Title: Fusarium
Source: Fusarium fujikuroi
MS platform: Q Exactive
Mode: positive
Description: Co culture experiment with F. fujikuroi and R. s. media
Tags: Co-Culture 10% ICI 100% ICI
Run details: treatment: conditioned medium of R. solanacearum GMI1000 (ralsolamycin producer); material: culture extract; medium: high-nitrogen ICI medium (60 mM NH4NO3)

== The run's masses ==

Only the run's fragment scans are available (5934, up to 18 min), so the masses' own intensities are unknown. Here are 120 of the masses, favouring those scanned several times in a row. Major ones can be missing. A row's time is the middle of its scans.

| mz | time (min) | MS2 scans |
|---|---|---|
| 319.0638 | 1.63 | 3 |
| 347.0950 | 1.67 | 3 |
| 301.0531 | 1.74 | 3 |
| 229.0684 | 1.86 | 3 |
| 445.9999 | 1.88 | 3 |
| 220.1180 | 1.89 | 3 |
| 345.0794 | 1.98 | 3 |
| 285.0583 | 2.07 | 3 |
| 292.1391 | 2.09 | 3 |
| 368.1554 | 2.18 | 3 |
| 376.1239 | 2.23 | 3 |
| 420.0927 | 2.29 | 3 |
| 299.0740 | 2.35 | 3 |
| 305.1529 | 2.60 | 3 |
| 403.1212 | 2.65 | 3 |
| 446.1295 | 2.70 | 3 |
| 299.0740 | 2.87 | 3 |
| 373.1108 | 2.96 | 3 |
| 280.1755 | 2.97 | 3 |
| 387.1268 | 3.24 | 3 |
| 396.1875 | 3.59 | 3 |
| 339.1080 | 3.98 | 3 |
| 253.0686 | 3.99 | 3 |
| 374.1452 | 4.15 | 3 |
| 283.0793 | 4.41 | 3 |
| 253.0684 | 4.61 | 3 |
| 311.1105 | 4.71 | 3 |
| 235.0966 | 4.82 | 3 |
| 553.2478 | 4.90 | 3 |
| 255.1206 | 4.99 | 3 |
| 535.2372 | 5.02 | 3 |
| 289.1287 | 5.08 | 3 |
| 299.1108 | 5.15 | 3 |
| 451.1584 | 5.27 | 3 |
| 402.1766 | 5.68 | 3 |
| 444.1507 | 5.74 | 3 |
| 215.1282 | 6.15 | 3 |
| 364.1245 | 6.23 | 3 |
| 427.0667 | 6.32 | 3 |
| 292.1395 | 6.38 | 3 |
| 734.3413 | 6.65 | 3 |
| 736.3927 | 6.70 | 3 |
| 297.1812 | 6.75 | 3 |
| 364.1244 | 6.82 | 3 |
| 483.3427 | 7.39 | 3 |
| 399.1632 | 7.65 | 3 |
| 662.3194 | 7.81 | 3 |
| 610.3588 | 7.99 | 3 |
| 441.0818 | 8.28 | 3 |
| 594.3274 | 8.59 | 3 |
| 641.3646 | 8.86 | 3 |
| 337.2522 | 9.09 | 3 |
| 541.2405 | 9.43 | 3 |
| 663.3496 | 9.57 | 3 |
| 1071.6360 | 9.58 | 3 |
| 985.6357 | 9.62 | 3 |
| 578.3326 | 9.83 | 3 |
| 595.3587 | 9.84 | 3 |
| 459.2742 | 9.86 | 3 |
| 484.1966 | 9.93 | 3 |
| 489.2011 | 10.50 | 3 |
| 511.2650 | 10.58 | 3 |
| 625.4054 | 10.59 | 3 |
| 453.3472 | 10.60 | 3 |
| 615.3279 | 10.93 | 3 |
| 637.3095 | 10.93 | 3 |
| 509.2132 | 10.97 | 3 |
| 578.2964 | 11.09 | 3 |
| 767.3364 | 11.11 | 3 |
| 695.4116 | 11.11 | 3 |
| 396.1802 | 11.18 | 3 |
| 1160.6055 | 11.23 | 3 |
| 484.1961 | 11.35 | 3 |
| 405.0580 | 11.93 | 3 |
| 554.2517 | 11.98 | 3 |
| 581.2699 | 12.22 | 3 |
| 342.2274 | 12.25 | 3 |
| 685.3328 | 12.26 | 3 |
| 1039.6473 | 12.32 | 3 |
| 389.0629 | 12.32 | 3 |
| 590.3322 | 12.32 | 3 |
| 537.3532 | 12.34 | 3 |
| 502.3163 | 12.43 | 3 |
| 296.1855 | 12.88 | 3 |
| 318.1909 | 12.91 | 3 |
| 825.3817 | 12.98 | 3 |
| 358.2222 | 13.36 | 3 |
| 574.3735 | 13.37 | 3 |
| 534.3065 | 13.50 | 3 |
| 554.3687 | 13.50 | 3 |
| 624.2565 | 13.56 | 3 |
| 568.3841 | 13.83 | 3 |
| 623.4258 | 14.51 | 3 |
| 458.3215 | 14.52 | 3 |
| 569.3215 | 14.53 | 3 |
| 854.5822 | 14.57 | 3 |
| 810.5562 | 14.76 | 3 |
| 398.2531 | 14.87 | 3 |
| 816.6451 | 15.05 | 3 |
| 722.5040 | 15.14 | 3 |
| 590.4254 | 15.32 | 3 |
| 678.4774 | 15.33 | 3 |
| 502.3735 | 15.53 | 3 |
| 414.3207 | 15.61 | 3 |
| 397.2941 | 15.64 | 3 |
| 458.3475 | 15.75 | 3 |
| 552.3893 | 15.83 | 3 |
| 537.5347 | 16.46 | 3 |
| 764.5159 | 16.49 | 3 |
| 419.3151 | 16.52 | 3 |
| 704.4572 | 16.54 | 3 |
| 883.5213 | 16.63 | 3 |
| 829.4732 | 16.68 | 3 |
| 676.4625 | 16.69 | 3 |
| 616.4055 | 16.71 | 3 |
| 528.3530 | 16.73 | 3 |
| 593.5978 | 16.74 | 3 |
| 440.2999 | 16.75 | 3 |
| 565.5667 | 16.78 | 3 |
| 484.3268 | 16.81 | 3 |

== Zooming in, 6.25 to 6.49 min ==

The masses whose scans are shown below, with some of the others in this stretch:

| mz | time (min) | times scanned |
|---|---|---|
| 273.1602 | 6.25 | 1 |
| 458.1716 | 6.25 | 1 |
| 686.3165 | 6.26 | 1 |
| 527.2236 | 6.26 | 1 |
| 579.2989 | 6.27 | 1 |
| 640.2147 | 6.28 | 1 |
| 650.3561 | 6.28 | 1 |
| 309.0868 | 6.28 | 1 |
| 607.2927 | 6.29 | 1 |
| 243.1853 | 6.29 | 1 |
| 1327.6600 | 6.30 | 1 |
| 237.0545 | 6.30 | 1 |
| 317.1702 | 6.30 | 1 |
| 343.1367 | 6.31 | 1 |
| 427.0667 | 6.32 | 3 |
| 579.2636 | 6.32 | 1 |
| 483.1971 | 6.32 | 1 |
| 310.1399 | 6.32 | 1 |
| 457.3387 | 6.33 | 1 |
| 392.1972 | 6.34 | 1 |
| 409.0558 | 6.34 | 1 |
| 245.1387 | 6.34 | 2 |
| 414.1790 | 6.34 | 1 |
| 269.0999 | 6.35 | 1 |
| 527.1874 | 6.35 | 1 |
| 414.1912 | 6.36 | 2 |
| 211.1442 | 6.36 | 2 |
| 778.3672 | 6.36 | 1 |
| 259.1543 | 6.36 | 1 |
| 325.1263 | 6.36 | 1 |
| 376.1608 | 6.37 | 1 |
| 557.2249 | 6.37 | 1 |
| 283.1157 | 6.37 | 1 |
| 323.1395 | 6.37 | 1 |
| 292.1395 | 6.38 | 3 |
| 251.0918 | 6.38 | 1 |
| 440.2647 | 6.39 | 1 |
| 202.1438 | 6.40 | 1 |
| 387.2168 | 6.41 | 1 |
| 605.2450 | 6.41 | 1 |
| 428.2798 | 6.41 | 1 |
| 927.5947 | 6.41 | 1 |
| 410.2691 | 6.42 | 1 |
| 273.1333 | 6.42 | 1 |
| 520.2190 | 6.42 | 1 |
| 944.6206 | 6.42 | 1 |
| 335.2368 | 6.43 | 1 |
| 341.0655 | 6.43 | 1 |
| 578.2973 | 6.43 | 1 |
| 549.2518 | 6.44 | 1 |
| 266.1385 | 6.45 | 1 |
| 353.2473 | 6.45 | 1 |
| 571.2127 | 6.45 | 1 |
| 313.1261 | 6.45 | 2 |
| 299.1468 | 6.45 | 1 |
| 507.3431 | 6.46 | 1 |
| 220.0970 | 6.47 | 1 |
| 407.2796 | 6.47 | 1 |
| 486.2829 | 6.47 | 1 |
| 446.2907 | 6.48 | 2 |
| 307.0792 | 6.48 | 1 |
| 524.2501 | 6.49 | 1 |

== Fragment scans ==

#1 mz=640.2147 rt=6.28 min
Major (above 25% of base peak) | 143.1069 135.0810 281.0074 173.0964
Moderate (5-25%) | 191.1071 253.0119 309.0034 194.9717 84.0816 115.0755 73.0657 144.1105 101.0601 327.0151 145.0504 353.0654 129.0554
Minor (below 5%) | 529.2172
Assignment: Low-mass fragments fit 143.1069 C8H15O2+, 135.0810 C9H11O+, 129.0554 C6H9O3+, 115.0755 C6H11O2+, 101.0601 C5H9O2+, 84.0816 C5H10N+, 73.0657 C4H9O+. Candidate ion formulas, none certain: C29H39NO13P+ 0.08. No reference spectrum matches.

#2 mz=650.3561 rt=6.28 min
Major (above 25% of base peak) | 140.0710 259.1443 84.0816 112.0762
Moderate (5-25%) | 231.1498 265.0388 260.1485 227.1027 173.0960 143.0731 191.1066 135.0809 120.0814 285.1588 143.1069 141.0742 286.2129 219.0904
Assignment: Low-mass fragments fit 143.1069 C8H15O2+, 140.0710 C7H10NO2+, 135.0809 C9H11O+, 120.0814 C8H10N+, 112.0762 C6H10NO+, 84.0816 C5H10N+. No formula scored well. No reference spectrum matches.

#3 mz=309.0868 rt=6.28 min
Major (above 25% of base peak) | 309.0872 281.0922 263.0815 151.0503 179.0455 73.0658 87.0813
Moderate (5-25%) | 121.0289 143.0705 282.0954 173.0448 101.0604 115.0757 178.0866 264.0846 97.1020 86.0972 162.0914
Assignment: Ion formula probably C17H13N2O4+.
Annotated peaks:
121.0289 C7H5O2+
151.0503 C7H7N2O2+
179.0455 C8H7N2O3+
263.0815 C16H11N2O2+ loss of CH2O2
281.0922 C16H13N2O3+ loss of CO
309.0872 precursor

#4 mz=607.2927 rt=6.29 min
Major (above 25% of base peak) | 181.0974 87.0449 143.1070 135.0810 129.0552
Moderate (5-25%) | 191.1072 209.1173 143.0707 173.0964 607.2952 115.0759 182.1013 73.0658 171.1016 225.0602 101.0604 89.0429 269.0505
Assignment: Low-mass fragments fit 143.1070 C8H15O2+, 135.0810 C9H11O+, 129.0552 C6H9O3+, 115.0759 C6H11O2+, 101.0604 C5H9O2+, 87.0449 C4H7O2+. No formula scored well. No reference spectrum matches.

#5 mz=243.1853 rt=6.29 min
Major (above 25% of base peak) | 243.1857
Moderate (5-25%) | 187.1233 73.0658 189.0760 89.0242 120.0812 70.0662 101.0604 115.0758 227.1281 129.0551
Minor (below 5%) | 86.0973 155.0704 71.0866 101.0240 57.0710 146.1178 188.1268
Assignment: Mass differences fit C4H8 to 187.1233. Low-mass fragments fit 120.0812 C8H10N+, 86.0973 C5H12N+. No formula scored well. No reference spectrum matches.

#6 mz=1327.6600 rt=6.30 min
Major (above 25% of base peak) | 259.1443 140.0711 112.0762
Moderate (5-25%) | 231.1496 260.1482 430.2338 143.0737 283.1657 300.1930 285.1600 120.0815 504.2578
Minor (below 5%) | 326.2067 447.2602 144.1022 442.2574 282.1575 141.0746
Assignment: Low-mass fragments fit 140.0711 C7H10NO2+, 120.0815 C8H10N+, 112.0762 C6H10NO+. No formula scored well. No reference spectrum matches.

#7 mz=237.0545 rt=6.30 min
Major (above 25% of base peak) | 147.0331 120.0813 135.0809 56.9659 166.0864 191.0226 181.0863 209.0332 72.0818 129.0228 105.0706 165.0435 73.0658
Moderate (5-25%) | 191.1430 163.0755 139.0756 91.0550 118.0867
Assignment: Low-mass fragments fit 120.0813 C8H10N+, 118.0867 C5H12NO2+, 91.0550 C7H7+. No formula scored well. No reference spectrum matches.

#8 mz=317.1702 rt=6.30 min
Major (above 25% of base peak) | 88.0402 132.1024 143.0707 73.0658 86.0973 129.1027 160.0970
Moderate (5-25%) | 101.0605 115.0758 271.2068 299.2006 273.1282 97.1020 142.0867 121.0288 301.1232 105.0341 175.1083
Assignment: Ion formula probably C14H25N2O6+. This spectrum alone may not be enough to confirm it.
Annotated peaks:
73.0658 C4H9O+
86.0973 C5H12N+
88.0402 C3H6NO2+
97.1020 C7H13+
101.0605 C5H9O2+
105.0341 C7H5O+
115.0758 C6H11O2+
121.0288 C7H5O2+
129.1027 C6H13N2O+
132.1024 C6H14NO2+
142.0867 C7H12NO2+
160.0970 C7H14NO3+
175.1083 C7H15N2O3+

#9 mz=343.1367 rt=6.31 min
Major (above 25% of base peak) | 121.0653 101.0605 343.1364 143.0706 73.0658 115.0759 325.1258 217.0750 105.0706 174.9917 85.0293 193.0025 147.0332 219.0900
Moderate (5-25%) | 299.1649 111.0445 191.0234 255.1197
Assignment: Low-mass fragments fit 121.0653 C8H9O+, 115.0759 C6H11O2+, 111.0445 C6H7O2+, 105.0706 C8H9+, 101.0605 C5H9O2+, 85.0293 C4H5O2+. No formula scored well. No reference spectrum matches.

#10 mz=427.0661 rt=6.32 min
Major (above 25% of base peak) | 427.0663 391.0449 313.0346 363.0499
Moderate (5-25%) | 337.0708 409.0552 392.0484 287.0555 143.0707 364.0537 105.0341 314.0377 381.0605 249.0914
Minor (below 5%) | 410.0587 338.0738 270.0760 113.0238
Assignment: Ion formula probably C21H15O10+. This ion alone may not settle the call.
Annotated peaks:
105.0341 C7H5O+
113.0238 C5H5O3+
249.0914 C17H13O2+
287.0555 C15H11O6+
313.0346 C16H9O7+
337.0708 C19H13O6+ loss of C2H2O4
363.0499 C20H11O7+ loss of CH2O2 + H2O
381.0605 C20H13O8+ loss of CH2O2
391.0449 C21H11O8+ loss of 2 H2O
409.0552 C21H13O9+ loss of H2O
427.0663 precursor

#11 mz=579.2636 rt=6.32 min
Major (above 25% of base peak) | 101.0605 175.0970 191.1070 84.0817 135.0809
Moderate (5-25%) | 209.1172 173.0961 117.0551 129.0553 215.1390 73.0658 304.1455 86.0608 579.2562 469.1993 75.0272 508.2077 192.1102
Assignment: Low-mass fragments fit 135.0809 C9H11O+, 129.0553 C6H9O3+, 117.0551 C5H9O3+, 101.0605 C5H9O2+, 86.0608 C4H8NO+, 84.0817 C5H10N+. No formula scored well. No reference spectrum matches.

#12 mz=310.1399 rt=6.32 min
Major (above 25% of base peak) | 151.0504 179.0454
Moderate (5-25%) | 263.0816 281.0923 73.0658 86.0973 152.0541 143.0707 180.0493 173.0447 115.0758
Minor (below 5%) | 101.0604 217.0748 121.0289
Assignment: Ion C14H20N3O5+, likely [M+H]+ of C14H19N3O5; structure open.
Annotated peaks:
73.0658 C4H9O+
86.0973 C5H12N+
101.0604 C5H9O2+
115.0758 C6H11O2+
121.0289 C7H5O2+
151.0504 C7H7N2O2+
173.0447 C7H9O5+
179.0454 C8H7N2O3+

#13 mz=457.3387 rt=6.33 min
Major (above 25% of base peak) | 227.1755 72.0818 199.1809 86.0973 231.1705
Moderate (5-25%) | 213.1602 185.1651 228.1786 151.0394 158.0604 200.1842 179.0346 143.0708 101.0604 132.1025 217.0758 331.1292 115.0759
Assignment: Ion C23H45N4O5+, likely [M+H]+ of C23H44N4O5; structure open.
Annotated peaks:
72.0818 C4H10N+
86.0973 C5H12N+
101.0604 C5H9O2+
115.0759 C6H11O2+
132.1025 C6H14NO2+
151.0394 C8H7O3+
158.0604 C10H8NO+
179.0346 C9H7O4+
185.1651 C10H21N2O+
199.1809 C11H23N2O+
213.1602 C11H21N2O2+
227.1755 C12H23N2O2+
231.1705 C11H23N2O3+

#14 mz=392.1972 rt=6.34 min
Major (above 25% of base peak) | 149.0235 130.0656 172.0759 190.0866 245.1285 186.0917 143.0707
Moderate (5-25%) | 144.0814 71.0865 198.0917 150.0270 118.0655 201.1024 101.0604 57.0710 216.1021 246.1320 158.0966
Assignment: Ion C23H26N3O3+, likely [M+H]+ of C23H25N3O3; structure open.
Annotated peaks:
57.0710 C4H9+
71.0865 C5H11+
101.0604 C5H9O2+
118.0655 C8H8N+
130.0656 C9H8N+
144.0814 C10H10N+
149.0235 C8H5O3+
158.0966 C11H12N+
172.0759 C11H10NO+
186.0917 C12H12NO+
190.0866 C11H12NO2+
198.0917 C13H12NO+
201.1024 C12H13N2O+
216.1021 C13H14NO2+
245.1285 C14H17N2O2+
Candidates for C23H25N3O3 [M+H]+, with the chance of each:
Colletotryptin D, CC(=O)NCCc1c(C(c2c[nH]c3ccccc23)C(O)CO)[nH]c2ccccc12, p=50%
not listed, p=50%

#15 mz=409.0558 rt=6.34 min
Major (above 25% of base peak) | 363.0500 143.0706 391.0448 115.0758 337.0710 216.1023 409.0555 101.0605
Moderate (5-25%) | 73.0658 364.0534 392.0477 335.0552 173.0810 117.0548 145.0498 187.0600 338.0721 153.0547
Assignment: Ion formula probably C21H13O9+.

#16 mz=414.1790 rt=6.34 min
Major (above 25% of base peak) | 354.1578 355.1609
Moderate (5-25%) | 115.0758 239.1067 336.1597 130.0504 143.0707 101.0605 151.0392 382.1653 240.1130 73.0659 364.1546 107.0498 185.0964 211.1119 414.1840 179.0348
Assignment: Elutes with scan 14, and together they fit one molecule, C23H25N3O3, as [M+H]+ there and [M+Na]+ here. That would make the ion C23H25N3NaO3+.
Annotated peaks:
73.0659 C4H9O+
101.0605 C5H9O2+
107.0498 C7H7O+
115.0758 C6H11O2+
130.0504 C5H8NO3+
151.0392 C8H7O3+
185.0964 C13H13O+
211.1119 C15H15O+
239.1067 C16H15O2+
336.1597 C21H22NO3+ loss of C2H3N2Na
354.1578 C21H21N3NaO+ loss of C2H4O2
414.1840 precursor

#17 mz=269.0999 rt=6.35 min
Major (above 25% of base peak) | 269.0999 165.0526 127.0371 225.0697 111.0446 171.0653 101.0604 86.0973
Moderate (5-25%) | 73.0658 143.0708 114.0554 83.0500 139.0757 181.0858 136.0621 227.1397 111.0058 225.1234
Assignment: Low-mass fragments fit 136.0621 C5H6N5+, 114.0554 C5H8NO2+, 111.0446 C6H7O2+, 101.0604 C5H9O2+, 86.0973 C5H12N+, 83.0500 C5H7O+. No formula scored well. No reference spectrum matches.

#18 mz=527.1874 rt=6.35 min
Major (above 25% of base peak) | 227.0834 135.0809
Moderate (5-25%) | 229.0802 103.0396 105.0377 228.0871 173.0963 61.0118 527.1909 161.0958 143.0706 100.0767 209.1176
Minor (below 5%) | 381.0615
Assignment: Low-mass fragments fit 135.0809 C9H11O+, 103.0396 C4H7O3+, 100.0767 C5H10NO+. Candidate ion formulas, none certain: C24H35N2O7S2+ 0.08. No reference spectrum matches.

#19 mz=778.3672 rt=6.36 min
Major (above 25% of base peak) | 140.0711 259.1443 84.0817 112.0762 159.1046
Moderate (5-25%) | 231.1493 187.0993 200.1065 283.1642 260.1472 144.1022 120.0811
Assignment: Low-mass fragments fit 144.1022 C7H14NO2+, 140.0711 C7H10NO2+, 120.0811 C8H10N+, 112.0762 C6H10NO+, 84.0817 C5H10N+. No formula scored well. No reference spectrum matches.

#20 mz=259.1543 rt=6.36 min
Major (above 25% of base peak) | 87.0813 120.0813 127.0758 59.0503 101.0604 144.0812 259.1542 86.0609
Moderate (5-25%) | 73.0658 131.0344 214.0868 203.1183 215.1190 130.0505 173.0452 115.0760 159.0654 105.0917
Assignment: Low-mass fragments fit 173.0452 C7H9O5+, 144.0812 C10H10N+, 131.0344 C5H7O4+, 127.0758 C7H11O2+, 120.0813 C8H10N+, 115.0760 C6H11O2+, 105.0917 C5H13O2+, 101.0604 C5H9O2+, 87.0813 C5H11O+, 86.0609 C4H8NO+. No formula scored well. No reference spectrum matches.

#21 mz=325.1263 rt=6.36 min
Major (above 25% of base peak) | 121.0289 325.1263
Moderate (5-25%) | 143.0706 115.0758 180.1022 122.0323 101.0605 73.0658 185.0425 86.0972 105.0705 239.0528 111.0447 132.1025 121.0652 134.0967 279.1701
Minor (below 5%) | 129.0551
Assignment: Low-mass fragments fit 134.0967 C9H12N+, 132.1025 C6H14NO2+, 121.0652 C8H9O+, 115.0758 C6H11O2+, 111.0447 C6H7O2+, 105.0705 C8H9+, 101.0605 C5H9O2+, 86.0972 C5H12N+. No formula scored well. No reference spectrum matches.

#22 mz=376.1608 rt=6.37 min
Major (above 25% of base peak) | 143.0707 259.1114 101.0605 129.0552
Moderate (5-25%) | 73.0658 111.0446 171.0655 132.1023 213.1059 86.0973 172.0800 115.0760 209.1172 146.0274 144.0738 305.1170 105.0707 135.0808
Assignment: Low-mass fragments fit 135.0808 C9H11O+, 132.1023 C6H14NO2+, 129.0552 C6H9O3+, 115.0760 C6H11O2+, 111.0446 C6H7O2+, 105.0707 C8H9+, 101.0605 C5H9O2+, 86.0973 C5H12N+. No formula scored well. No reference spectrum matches.

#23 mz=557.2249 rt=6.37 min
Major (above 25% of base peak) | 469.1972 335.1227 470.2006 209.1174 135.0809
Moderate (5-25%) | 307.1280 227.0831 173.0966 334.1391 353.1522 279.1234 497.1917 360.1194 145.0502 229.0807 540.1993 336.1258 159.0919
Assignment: Low-mass fragments fit 159.0919 C10H11N2+, 145.0502 C6H9O4+, 135.0809 C9H11O+. Candidate ion formulas, none certain: C27H33N4O9+ 0.08. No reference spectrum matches.

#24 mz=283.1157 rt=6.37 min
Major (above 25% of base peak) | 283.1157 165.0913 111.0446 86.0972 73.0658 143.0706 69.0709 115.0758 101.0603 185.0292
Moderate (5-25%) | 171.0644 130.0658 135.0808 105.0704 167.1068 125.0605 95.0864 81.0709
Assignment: Low-mass fragments fit 130.0658 C9H8N+, 125.0605 C7H9O2+, 115.0758 C6H11O2+, 111.0446 C6H7O2+, 105.0704 C8H9+, 101.0603 C5H9O2+, 95.0864 C7H11+, 86.0972 C5H12N+. No formula scored well. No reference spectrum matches.

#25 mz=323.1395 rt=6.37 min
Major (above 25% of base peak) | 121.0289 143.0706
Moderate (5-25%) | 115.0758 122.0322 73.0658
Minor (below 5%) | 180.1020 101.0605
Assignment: Low-mass fragments fit 115.0758 C6H11O2+. Candidate ion formulas, none certain: C19H19N2O3+ 0.15. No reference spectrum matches.

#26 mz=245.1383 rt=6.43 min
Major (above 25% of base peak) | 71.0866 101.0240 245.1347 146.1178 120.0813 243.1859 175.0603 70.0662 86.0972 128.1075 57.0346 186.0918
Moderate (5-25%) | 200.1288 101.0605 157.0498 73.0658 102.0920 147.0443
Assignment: Low-mass fragments fit 128.1075 C7H14NO+, 120.0813 C8H10N+, 102.0920 C5H12NO+, 101.0605 C5H9O2+, 101.0240 C4H5O3+, 86.0972 C5H12N+. No formula scored well. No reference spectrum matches.

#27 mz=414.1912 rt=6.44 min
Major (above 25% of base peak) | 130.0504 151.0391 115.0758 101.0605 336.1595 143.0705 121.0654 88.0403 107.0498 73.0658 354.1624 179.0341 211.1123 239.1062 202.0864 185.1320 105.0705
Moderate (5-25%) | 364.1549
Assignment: Ion C23H28NO6+, likely [M+H]+ of C23H27NO6; structure open.
Annotated peaks:
73.0658 C4H9O+
88.0403 C3H6NO2+
101.0605 C5H9O2+
105.0705 C8H9+
107.0498 C7H7O+
115.0758 C6H11O2+
121.0654 C8H9O+
130.0504 C5H8NO3+
151.0391 C8H7O3+
179.0341 C9H7O4+
202.0864 C12H12NO2+
211.1123 C15H15O+
336.1595 C21H22NO3+ loss of C2H6O3
364.1549 C22H22NO4+

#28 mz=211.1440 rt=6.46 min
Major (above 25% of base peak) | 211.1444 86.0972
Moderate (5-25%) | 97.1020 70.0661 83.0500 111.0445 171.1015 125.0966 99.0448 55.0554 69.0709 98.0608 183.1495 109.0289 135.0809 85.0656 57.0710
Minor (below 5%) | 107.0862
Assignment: Ion formula probably C11H19N2O2+.
Annotated peaks:
55.0554 C4H7+
57.0710 C4H9+
69.0709 C5H9+
70.0661 C4H8N+
83.0500 C5H7O+
85.0656 C5H9O+
86.0972 C5H12N+
97.1020 C7H13+
98.0608 C5H8NO+
99.0448 C5H7O2+
107.0862 C8H11+
109.0289 C6H5O2+
111.0445 C6H7O2+
125.0966 C8H13O+ loss of C3H6N2O
135.0809 C9H11O+ loss of C2H8N2O
183.1495 C10H19N2O+ loss of CO
211.1444 precursor

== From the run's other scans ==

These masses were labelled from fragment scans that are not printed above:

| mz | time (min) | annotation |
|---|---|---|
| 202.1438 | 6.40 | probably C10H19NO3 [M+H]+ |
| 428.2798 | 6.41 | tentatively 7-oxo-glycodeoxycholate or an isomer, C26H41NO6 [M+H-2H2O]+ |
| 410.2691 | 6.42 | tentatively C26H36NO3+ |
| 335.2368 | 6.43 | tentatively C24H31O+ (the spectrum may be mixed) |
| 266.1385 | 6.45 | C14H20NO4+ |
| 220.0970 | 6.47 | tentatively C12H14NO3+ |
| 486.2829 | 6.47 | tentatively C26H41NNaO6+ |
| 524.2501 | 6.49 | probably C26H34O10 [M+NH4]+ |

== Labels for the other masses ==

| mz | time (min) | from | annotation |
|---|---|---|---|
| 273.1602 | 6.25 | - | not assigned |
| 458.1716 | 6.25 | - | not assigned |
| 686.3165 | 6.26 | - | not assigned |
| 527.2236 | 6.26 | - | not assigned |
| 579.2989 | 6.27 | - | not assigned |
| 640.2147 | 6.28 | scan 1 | not assigned |
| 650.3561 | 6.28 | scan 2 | not assigned |
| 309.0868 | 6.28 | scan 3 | tentatively C17H13N2O4+ |
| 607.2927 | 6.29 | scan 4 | not assigned |
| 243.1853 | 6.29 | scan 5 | not assigned |
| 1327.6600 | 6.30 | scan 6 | not assigned |
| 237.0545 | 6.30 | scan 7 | not assigned |
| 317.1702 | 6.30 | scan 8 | tentatively C14H25N2O6+ |
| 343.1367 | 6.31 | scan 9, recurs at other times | not assigned (perhaps background, or a peak's tail) |
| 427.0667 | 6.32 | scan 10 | tentatively C21H15O10+ |
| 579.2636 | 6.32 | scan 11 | not assigned |
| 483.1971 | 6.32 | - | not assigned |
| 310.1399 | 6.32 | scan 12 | probably C14H19N3O5 [M+H]+ |
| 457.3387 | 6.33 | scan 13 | probably C23H44N4O5 [M+H]+ |
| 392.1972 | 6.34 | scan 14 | probably C23H25N3O3 [M+H]+ |
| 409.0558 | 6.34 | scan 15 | tentatively C21H13O9+ |
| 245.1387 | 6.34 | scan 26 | not assigned |
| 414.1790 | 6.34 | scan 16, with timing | probably [M+Na]+ of the molecule that gives 392.1972 (C23H25N3O3) |
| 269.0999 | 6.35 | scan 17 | not assigned |
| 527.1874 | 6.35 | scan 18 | not assigned |
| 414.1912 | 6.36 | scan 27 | probably C23H27NO6 [M+H]+ |
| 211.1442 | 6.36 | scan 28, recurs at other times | tentatively C11H19N2O2+ (perhaps background, or a peak's tail) |
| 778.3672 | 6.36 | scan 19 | not assigned |
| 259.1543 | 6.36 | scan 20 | not assigned |
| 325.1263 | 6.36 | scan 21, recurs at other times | not assigned (perhaps background, or a peak's tail) |
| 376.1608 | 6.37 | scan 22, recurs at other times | not assigned (perhaps background, or a peak's tail) |
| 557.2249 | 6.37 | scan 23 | not assigned |
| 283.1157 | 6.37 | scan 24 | not assigned |
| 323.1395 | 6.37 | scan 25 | not assigned |
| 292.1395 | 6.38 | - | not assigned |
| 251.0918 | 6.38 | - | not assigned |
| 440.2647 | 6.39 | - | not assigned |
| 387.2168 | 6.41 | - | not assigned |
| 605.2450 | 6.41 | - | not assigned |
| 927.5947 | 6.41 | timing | probably [2M+H]+ of the molecule that gives 428.2798 (tentatively 7-oxo-glycodeoxycholate or an isomer) |
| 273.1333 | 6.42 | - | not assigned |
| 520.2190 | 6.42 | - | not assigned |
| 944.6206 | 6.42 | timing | probably [2M+NH4]+ of the molecule that gives 428.2798 (tentatively 7-oxo-glycodeoxycholate or an isomer) |
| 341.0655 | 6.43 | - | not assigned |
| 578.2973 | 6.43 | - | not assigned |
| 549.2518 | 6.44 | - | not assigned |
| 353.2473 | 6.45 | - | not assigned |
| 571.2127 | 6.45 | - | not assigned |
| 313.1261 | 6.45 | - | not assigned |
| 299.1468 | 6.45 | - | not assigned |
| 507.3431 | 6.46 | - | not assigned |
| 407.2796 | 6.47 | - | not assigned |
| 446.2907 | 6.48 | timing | probably [M+H-H2O]+ of the molecule that gives 428.2798 (tentatively 7-oxo-glycodeoxycholate or an isomer) |
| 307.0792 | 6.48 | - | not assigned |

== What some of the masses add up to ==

- At 6.34 min, 2 masses probably come from one molecule, C23H25N3O3: 392.1972 [M+H]+ and 414.1790 [M+Na]+.
- At 6.41 min, 4 masses probably come from one molecule, tentatively 7-oxo-glycodeoxycholate or an isomer (C26H41NO6): 428.2798 [M+H-2H2O]+, 446.2907 [M+H-H2O]+, 927.5947 [2M+H]+ and 944.6206 [2M+NH4]+.